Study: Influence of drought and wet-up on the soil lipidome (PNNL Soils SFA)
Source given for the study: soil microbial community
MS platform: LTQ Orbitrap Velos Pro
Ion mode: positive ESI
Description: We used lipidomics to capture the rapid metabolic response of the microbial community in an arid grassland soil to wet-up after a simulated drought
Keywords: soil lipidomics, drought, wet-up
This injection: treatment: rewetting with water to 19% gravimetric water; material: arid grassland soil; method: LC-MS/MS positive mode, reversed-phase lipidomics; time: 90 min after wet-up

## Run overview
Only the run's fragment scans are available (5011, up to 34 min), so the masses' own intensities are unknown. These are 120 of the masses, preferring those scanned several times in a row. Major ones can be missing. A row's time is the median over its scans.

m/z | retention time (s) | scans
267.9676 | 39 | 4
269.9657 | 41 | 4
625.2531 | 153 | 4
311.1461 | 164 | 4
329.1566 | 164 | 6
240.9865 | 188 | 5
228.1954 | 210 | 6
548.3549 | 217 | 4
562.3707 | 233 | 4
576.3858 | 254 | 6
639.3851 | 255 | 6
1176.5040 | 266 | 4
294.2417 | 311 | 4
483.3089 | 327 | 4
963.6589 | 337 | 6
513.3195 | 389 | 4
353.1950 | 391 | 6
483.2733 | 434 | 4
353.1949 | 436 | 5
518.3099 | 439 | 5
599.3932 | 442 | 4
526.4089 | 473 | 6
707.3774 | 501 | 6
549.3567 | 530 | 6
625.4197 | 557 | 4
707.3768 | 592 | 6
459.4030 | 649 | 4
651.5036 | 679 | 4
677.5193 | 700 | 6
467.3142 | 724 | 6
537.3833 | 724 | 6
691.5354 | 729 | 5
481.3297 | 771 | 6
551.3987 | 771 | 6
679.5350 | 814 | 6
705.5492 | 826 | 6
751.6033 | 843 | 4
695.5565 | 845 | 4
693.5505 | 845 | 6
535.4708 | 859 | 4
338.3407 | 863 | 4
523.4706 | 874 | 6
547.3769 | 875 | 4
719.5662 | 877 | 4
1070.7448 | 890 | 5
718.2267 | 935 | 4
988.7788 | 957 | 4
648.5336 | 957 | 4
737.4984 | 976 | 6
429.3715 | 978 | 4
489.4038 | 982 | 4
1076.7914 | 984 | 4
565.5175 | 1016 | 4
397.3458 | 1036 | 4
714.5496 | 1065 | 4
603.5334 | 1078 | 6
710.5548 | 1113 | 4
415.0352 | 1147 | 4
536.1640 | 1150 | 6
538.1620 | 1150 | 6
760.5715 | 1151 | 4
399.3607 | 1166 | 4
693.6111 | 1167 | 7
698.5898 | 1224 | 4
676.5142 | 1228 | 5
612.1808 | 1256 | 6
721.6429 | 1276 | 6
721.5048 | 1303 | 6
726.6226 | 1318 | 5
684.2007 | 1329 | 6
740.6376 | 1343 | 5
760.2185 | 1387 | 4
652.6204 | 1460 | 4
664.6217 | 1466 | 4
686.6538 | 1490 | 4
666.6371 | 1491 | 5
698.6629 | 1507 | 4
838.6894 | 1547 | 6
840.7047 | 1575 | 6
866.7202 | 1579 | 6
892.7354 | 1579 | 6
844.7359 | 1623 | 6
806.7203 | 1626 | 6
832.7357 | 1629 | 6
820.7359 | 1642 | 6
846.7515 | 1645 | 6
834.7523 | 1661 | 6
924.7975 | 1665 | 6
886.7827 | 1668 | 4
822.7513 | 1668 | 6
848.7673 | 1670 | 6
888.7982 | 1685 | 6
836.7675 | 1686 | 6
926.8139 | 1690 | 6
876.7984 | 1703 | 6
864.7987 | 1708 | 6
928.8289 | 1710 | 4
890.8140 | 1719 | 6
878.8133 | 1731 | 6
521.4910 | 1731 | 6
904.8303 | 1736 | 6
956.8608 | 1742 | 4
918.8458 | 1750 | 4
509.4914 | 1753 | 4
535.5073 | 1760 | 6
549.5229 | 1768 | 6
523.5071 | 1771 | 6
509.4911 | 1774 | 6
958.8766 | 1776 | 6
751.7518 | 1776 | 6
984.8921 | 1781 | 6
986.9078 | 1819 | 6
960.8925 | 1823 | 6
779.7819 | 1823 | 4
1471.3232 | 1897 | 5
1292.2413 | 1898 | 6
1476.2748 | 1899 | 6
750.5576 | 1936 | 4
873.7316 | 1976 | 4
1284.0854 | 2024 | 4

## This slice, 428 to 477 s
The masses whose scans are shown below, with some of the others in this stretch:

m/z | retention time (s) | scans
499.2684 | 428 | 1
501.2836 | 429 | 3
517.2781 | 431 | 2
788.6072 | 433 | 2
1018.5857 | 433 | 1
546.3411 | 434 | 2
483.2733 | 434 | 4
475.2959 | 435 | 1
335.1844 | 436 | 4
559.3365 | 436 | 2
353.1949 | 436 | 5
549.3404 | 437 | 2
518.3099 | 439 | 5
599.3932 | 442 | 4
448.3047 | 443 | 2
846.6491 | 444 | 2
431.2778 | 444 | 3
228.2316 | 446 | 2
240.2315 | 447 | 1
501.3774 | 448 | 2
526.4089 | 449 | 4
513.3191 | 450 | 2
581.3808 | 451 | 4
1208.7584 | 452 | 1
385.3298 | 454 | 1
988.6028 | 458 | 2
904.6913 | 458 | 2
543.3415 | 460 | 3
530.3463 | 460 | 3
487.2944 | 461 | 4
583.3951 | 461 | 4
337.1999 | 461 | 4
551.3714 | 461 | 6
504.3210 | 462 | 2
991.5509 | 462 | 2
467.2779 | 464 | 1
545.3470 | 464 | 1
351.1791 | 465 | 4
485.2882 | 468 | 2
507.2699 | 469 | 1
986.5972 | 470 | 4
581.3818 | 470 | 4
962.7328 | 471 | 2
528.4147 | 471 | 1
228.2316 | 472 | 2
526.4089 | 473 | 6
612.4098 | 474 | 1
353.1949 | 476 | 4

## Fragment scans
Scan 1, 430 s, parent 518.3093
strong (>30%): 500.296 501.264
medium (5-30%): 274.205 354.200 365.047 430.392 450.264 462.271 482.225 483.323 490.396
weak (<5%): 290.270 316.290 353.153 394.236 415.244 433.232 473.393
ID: Best ion formula, uncertain: C29H44NO7+. This ion alone may not settle the call.

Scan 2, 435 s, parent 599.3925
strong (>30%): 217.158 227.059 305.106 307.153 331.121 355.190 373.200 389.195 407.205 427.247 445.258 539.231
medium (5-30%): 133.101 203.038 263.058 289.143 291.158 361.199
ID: Best ion formula, uncertain: C36H55O7+. Estimated probability 0.74.
Fragment ions:
  133.101 C10H13+
  217.158 C15H21O+
  289.143 C17H21O4+
  291.158 C17H23O4+
  307.153 C17H23O5+
  355.190 C22H27O4+
  361.199 C21H29O5+
  373.200 C22H29O5+
  389.195 C22H29O6+
  407.205 C22H31O7+
  427.247 C26H35O5+
  445.258 C26H37O6+

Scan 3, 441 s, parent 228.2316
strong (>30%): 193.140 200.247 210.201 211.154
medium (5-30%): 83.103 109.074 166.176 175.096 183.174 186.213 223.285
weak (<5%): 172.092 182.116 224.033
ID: Best ion formula, uncertain: C14H30NO+. This scan alone may not settle the call. Much of the strong signal is not assigned to this ion.

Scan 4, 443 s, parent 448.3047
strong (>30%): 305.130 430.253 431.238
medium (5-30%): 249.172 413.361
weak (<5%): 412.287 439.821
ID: Best ion formula, uncertain: C26H42NO5+. This scan alone may not settle the call. Much of the strong signal is not assigned to this ion.

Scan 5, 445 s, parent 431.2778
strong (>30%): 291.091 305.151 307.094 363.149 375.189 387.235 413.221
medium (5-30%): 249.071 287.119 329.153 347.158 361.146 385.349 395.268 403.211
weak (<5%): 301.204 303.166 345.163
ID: The ion is C26H39O5+. This scan alone may not settle the call. Much of the strong signal is not assigned to this ion.

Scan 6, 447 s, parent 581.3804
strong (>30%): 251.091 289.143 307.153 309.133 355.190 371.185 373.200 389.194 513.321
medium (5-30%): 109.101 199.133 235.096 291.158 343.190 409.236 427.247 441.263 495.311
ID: Best ion formula, uncertain: C36H53O6+. Estimated probability 0.58.
Fragment ions:
  109.101 C8H13+
  199.133 C11H19O3+
  235.096 C13H15O4+
  251.091 C13H15O5+
  289.143 C17H21O4+
  291.158 C17H23O4+
  307.153 C17H23O5+
  309.133 C16H21O6+
  343.190 C21H27O4+
  355.190 C22H27O4+
  371.185 C22H27O5+
  373.200 C22H29O5+
  389.194 C22H29O6+
  409.236 C26H33O4+
  427.247 C26H35O5+
  441.263 C27H37O5+
  495.311 C31H43O5+ loss of C5H10O
  513.321 C31H45O6+ loss of C5H8

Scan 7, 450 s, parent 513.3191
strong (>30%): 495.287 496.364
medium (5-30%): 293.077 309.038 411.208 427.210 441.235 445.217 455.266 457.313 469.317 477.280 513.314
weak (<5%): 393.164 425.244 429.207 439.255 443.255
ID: The ion is C31H45O6+. This ion alone may not settle the call. Much of the strong signal is not assigned to this ion.

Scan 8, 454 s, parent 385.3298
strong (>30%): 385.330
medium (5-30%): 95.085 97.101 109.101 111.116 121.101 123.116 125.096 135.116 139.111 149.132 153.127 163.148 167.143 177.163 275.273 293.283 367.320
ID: A weak lead: MG 20:1, C23H44O4, [M+H]+. Estimated probability 0.59.
Fragment ions:
  95.085 C7H11+
  97.101 C7H13+
  109.101 C8H13+
  111.116 C8H15+
  121.101 C9H13+
  123.116 C9H15+
  125.096 C8H13O+
  135.116 C10H15+
  139.111 C9H15O+
  149.132 C11H17+
  153.127 C10H17O+
  163.148 C12H19+
  167.143 C11H19O+
  177.163 C13H21+
  275.273 C20H35+
  293.283 C20H37O+ loss of C3H8O3
  367.320 C23H43O3+ loss of H2O
  385.330 precursor

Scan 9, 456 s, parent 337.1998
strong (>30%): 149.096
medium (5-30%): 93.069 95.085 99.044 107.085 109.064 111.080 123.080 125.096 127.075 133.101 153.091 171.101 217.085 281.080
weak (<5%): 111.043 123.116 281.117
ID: Ranked ion formulas (unconfirmed): C19H29O5+, score 0.77. If C19H29O5+: assigned product ions: 171.101 C9H15O3+, 153.091 C9H13O2+, 149.096 C10H13O+, 133.101 C10H13+, 127.075 C7H11O2+, 125.096 C8H13O+, 123.116 C9H15+, 123.080 C8H11O+, 111.080 C7H11O+, 111.043 C6H7O2+, 109.064 C7H9O+, 107.085 C8H11+, 99.044 C5H7O2+, 95.085 C7H11+, 93.069 C7H9+.

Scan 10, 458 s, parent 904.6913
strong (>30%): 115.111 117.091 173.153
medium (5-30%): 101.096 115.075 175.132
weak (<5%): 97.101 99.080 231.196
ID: Best ion formula, uncertain: C46H98NO15+. Estimated probability 0.66.
Fragment ions:
  101.096 C6H13O+
  115.075 C6H11O2+
  115.111 C7H15O+
  117.091 C6H13O2+
  173.153 C10H21O2+
  175.132 C9H19O3+
Candidates for C46H94O15 [M+NH4]+, with the chance of each:
  CCCCOCC(C)OCC(C)OCC(C)OCC(C)OCC(C)OCC(C)OCC(C)OCC(C)OCC(C)OCC(C)OCC(C)OCC(C)OCC(C)OCC(C)O: 0.43
  CCCCOC(C)COC(C)COC(C)COC(C)COC(C)COC(C)COC(C)COC(C)COC(C)COC(C)COC(C)COC(C)COC(C)COC(C)CO: 0.09
  something else: 0.48

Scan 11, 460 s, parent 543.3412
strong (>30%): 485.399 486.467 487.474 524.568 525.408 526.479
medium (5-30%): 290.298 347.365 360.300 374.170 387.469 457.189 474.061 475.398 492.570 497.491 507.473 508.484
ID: Best ion formula, uncertain: C31H47N2O6+. This scan alone may not settle the call. Much of the strong signal is not assigned to this ion.

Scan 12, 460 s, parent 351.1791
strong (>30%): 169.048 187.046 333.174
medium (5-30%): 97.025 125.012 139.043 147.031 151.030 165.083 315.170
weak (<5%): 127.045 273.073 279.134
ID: The ion is C19H27O6+. This scan alone may not settle the call. Much of the strong signal is not assigned to this ion.

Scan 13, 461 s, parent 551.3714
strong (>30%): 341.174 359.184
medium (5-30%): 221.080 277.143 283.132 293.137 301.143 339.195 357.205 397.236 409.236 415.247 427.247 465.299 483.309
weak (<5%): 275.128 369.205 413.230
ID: Ion C35H51O5+, likely [M+H]+ of C35H50O5; structure open. Estimated probability 0.75.
Fragment ions:
  221.080 C12H13O4+
  275.128 C16H19O4+
  277.143 C16H21O4+
  283.132 C18H19O3+
  293.137 C16H21O5+
  301.143 C18H21O4+
  339.195 C22H27O3+
  341.174 C21H25O4+
  357.205 C22H29O4+
  359.184 C21H27O5+
  369.205 C23H29O4+
  397.236 C25H33O4+
  409.236 C26H33O4+
  413.230 C25H33O5+
  415.247 C25H35O5+
  427.247 C26H35O5+
  465.299 C30H41O4+ loss of C5H10O
  483.309 C30H43O5+ loss of C5H8

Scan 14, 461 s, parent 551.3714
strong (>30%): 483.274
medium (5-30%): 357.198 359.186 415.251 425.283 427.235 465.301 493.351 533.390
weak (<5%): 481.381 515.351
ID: Best ion formula, uncertain: C35H51O5+. This scan alone may not settle the call. Much of the strong signal is not assigned to this ion.

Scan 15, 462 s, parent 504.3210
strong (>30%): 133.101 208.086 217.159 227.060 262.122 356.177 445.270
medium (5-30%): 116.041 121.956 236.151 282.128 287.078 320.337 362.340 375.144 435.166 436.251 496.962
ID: By mass alone: 133.101 C10H13+. Ranked ion formulas (unconfirmed): C31H42N3O3+, score 0.16.

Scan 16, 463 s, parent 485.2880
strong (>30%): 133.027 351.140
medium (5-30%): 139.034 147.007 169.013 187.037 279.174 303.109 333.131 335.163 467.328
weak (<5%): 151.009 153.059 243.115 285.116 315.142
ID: Best ion formula, uncertain: C29H41O6+. Estimated probability 0.57.
Fragment ions:
  133.027 C8H5O2+
  169.013 C7H5O5+
  279.174 C20H23O+

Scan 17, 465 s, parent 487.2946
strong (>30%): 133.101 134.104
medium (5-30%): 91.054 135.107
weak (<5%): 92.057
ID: By mass alone: 133.101 C10H13+, 91.054 C7H7+. Ranked ion formulas (unconfirmed): C31H39N2O3+, score 0.31.

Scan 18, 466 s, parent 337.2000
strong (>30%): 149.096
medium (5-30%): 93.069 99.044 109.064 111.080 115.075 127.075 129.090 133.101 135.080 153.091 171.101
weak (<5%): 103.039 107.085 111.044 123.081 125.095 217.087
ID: Ranked ion formulas (unconfirmed): C19H29O5+, score 0.82. If C19H29O5+: assigned ions: 171.101 C9H15O3+, 153.091 C9H13O2+, 149.096 C10H13O+, 135.080 C9H11O+, 133.101 C10H13+, 129.090 C7H13O2+, 127.075 C7H11O2+, 125.095 C8H13O+, 115.075 C6H11O2+, 111.080 C7H11O+, 109.064 C7H9O+, 107.085 C8H11+, 99.044 C5H7O2+, 93.069 C7H9+.

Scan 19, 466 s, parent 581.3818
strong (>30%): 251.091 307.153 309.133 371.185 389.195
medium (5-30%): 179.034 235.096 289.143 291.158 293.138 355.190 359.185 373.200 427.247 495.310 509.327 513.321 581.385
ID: Best ion formula, uncertain: C36H53O6+. Estimated probability 0.58.
Fragment ions:
  179.034 C9H7O4+
  235.096 C13H15O4+
  251.091 C13H15O5+
  289.143 C17H21O4+
  291.158 C17H23O4+
  293.138 C16H21O5+
  307.153 C17H23O5+
  309.133 C16H21O6+
  355.190 C22H27O4+
  359.185 C21H27O5+
  371.185 C22H27O5+
  373.200 C22H29O5+
  389.195 C22H29O6+
  427.247 C26H35O5+
  495.310 C31H43O5+ loss of C5H10O
  509.327 C32H45O5+ loss of C4H8O
  513.321 C31H45O6+ loss of C5H8
  581.385 precursor

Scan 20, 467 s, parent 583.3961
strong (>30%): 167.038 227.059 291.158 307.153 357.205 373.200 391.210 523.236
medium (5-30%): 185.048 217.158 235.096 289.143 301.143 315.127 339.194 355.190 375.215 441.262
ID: No confident match or formula.

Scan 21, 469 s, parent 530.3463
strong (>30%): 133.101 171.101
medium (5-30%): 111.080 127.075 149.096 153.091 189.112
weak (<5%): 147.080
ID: Ion C31H48NO6+, likely [M+NH4]+ of C31H44O6; structure open. Estimated probability 0.86.
Fragment ions:
  111.080 C7H11O+
  127.075 C7H11O2+
  133.101 C10H13+
  149.096 C10H13O+
  153.091 C9H13O2+
  171.101 C9H15O3+
  189.112 C9H17O4+

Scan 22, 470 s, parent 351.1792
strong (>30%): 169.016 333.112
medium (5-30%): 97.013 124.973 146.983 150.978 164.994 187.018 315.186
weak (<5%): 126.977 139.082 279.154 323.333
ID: The ion is C19H27O6+. This scan alone may not settle the call. Much of the strong signal is not assigned to this ion.

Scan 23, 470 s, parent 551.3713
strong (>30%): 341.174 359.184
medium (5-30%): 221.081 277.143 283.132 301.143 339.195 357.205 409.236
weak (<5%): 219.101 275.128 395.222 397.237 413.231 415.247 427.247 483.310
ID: Ion C35H51O5+, likely [M+H]+ of C35H50O5; structure open. Estimated probability 0.75. Likely class: Prenol lipids.
Fragment ions:
  221.081 C12H13O4+
  277.143 C16H21O4+
  283.132 C18H19O3+
  301.143 C18H21O4+
  339.195 C22H27O3+
  341.174 C21H25O4+
  357.205 C22H29O4+
  359.184 C21H27O5+
  409.236 C26H33O4+
  415.247 C25H35O5+
  427.247 C26H35O5+

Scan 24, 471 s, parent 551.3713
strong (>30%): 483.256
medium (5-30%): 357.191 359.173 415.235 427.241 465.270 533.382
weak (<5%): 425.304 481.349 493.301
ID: Best ion formula, uncertain: C35H51O5+. This scan alone may not settle the call. Much of the strong signal is not assigned to this ion.

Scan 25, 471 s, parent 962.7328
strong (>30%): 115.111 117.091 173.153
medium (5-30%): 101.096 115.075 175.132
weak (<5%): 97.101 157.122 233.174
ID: Best ion formula, uncertain: C49H104NO16+. Estimated probability 0.50.
Fragment ions:
  97.101 C7H13+
  101.096 C6H13O+
  115.075 C6H11O2+
  115.111 C7H15O+
  117.091 C6H13O2+
  173.153 C10H21O2+
  175.132 C9H19O3+
  233.174 C12H25O4+
Candidates for C49H100O16 [M+NH4]+, with the chance of each:
  CCCCOCC(C)OCC(C)OCC(C)OCC(C)OCC(C)OCC(C)OCC(C)OCC(C)OCC(C)OCC(C)OCC(C)OCC(C)OCC(C)OCC(C)OCC(C)O (in silico): 0.13
  something else: 0.87

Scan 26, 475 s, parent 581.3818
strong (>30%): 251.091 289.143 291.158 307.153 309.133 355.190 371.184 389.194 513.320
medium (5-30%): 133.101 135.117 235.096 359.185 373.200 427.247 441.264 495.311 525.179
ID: Best ion formula, uncertain: C36H53O6+. Estimated probability 0.58.
Fragment ions:
  133.101 C10H13+
  135.117 C10H15+
  235.096 C13H15O4+
  251.091 C13H15O5+
  289.143 C17H21O4+
  291.158 C17H23O4+
  307.153 C17H23O5+
  309.133 C16H21O6+
  355.190 C22H27O4+
  359.185 C21H27O5+
  371.184 C22H27O5+
  373.200 C22H29O5+
  389.194 C22H29O6+
  427.247 C26H35O5+
  441.264 C27H37O5+
  495.311 C31H43O5+ loss of C5H10O
  513.320 C31H45O6+ loss of C5H8

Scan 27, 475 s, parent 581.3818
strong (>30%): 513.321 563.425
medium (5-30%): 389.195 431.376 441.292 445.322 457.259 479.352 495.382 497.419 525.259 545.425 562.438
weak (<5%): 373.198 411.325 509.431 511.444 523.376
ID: Neutral losses: C5H8 to 513.321, C3H2O3 to 495.382.

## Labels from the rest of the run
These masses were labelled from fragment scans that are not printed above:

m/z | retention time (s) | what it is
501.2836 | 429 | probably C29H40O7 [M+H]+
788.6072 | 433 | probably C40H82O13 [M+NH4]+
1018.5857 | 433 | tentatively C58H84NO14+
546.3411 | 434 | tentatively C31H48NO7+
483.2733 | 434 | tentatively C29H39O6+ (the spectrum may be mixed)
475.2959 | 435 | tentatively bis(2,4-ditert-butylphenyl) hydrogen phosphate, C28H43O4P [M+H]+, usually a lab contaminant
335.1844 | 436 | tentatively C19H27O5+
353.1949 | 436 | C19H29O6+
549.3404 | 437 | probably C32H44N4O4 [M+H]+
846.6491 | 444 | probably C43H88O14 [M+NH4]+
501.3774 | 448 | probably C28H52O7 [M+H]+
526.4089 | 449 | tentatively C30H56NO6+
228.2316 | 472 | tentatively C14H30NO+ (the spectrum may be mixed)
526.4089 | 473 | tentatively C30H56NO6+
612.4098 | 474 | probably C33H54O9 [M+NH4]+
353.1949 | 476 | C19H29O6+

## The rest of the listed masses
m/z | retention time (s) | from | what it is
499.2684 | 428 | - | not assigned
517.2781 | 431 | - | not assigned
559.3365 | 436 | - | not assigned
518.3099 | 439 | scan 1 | tentatively C29H44NO7+
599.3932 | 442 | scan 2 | tentatively C36H55O7+
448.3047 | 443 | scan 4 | tentatively C26H42NO5+ (the spectrum may be mixed)
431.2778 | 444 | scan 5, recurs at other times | probably C26H39O5+ (the spectrum may be mixed) (perhaps background, or a peak's tail)
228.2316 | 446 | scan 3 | tentatively C14H30NO+ (the spectrum may be mixed)
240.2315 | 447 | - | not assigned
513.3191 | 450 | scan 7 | probably C31H45O6+ (the spectrum may be mixed)
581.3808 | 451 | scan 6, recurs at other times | tentatively C36H53O6+ (perhaps background, or a peak's tail)
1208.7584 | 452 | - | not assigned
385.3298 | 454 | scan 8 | tentatively MG 20:1, C23H44O4 [M+H]+
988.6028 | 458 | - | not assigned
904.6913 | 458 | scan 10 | tentatively C46H98NO15+
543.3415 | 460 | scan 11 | tentatively C31H47N2O6+ (the spectrum may be mixed)
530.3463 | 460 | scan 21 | probably C31H44O6 [M+NH4]+
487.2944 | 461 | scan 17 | not assigned
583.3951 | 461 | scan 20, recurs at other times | not assigned (perhaps background, or a peak's tail)
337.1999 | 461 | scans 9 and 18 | not assigned
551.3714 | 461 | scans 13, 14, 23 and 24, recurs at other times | probably C35H50O5 [M+H]+ (perhaps background, or a peak's tail)
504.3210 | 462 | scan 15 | not assigned
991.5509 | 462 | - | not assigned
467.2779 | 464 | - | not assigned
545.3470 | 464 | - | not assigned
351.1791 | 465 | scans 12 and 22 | probably C19H27O6+ (the spectrum may be mixed)
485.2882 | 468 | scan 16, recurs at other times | tentatively C29H41O6+ (perhaps background, or a peak's tail)
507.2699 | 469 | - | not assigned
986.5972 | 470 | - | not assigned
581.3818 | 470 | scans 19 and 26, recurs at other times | tentatively C36H53O6+ (perhaps background, or a peak's tail)
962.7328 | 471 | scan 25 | tentatively C49H104NO16+
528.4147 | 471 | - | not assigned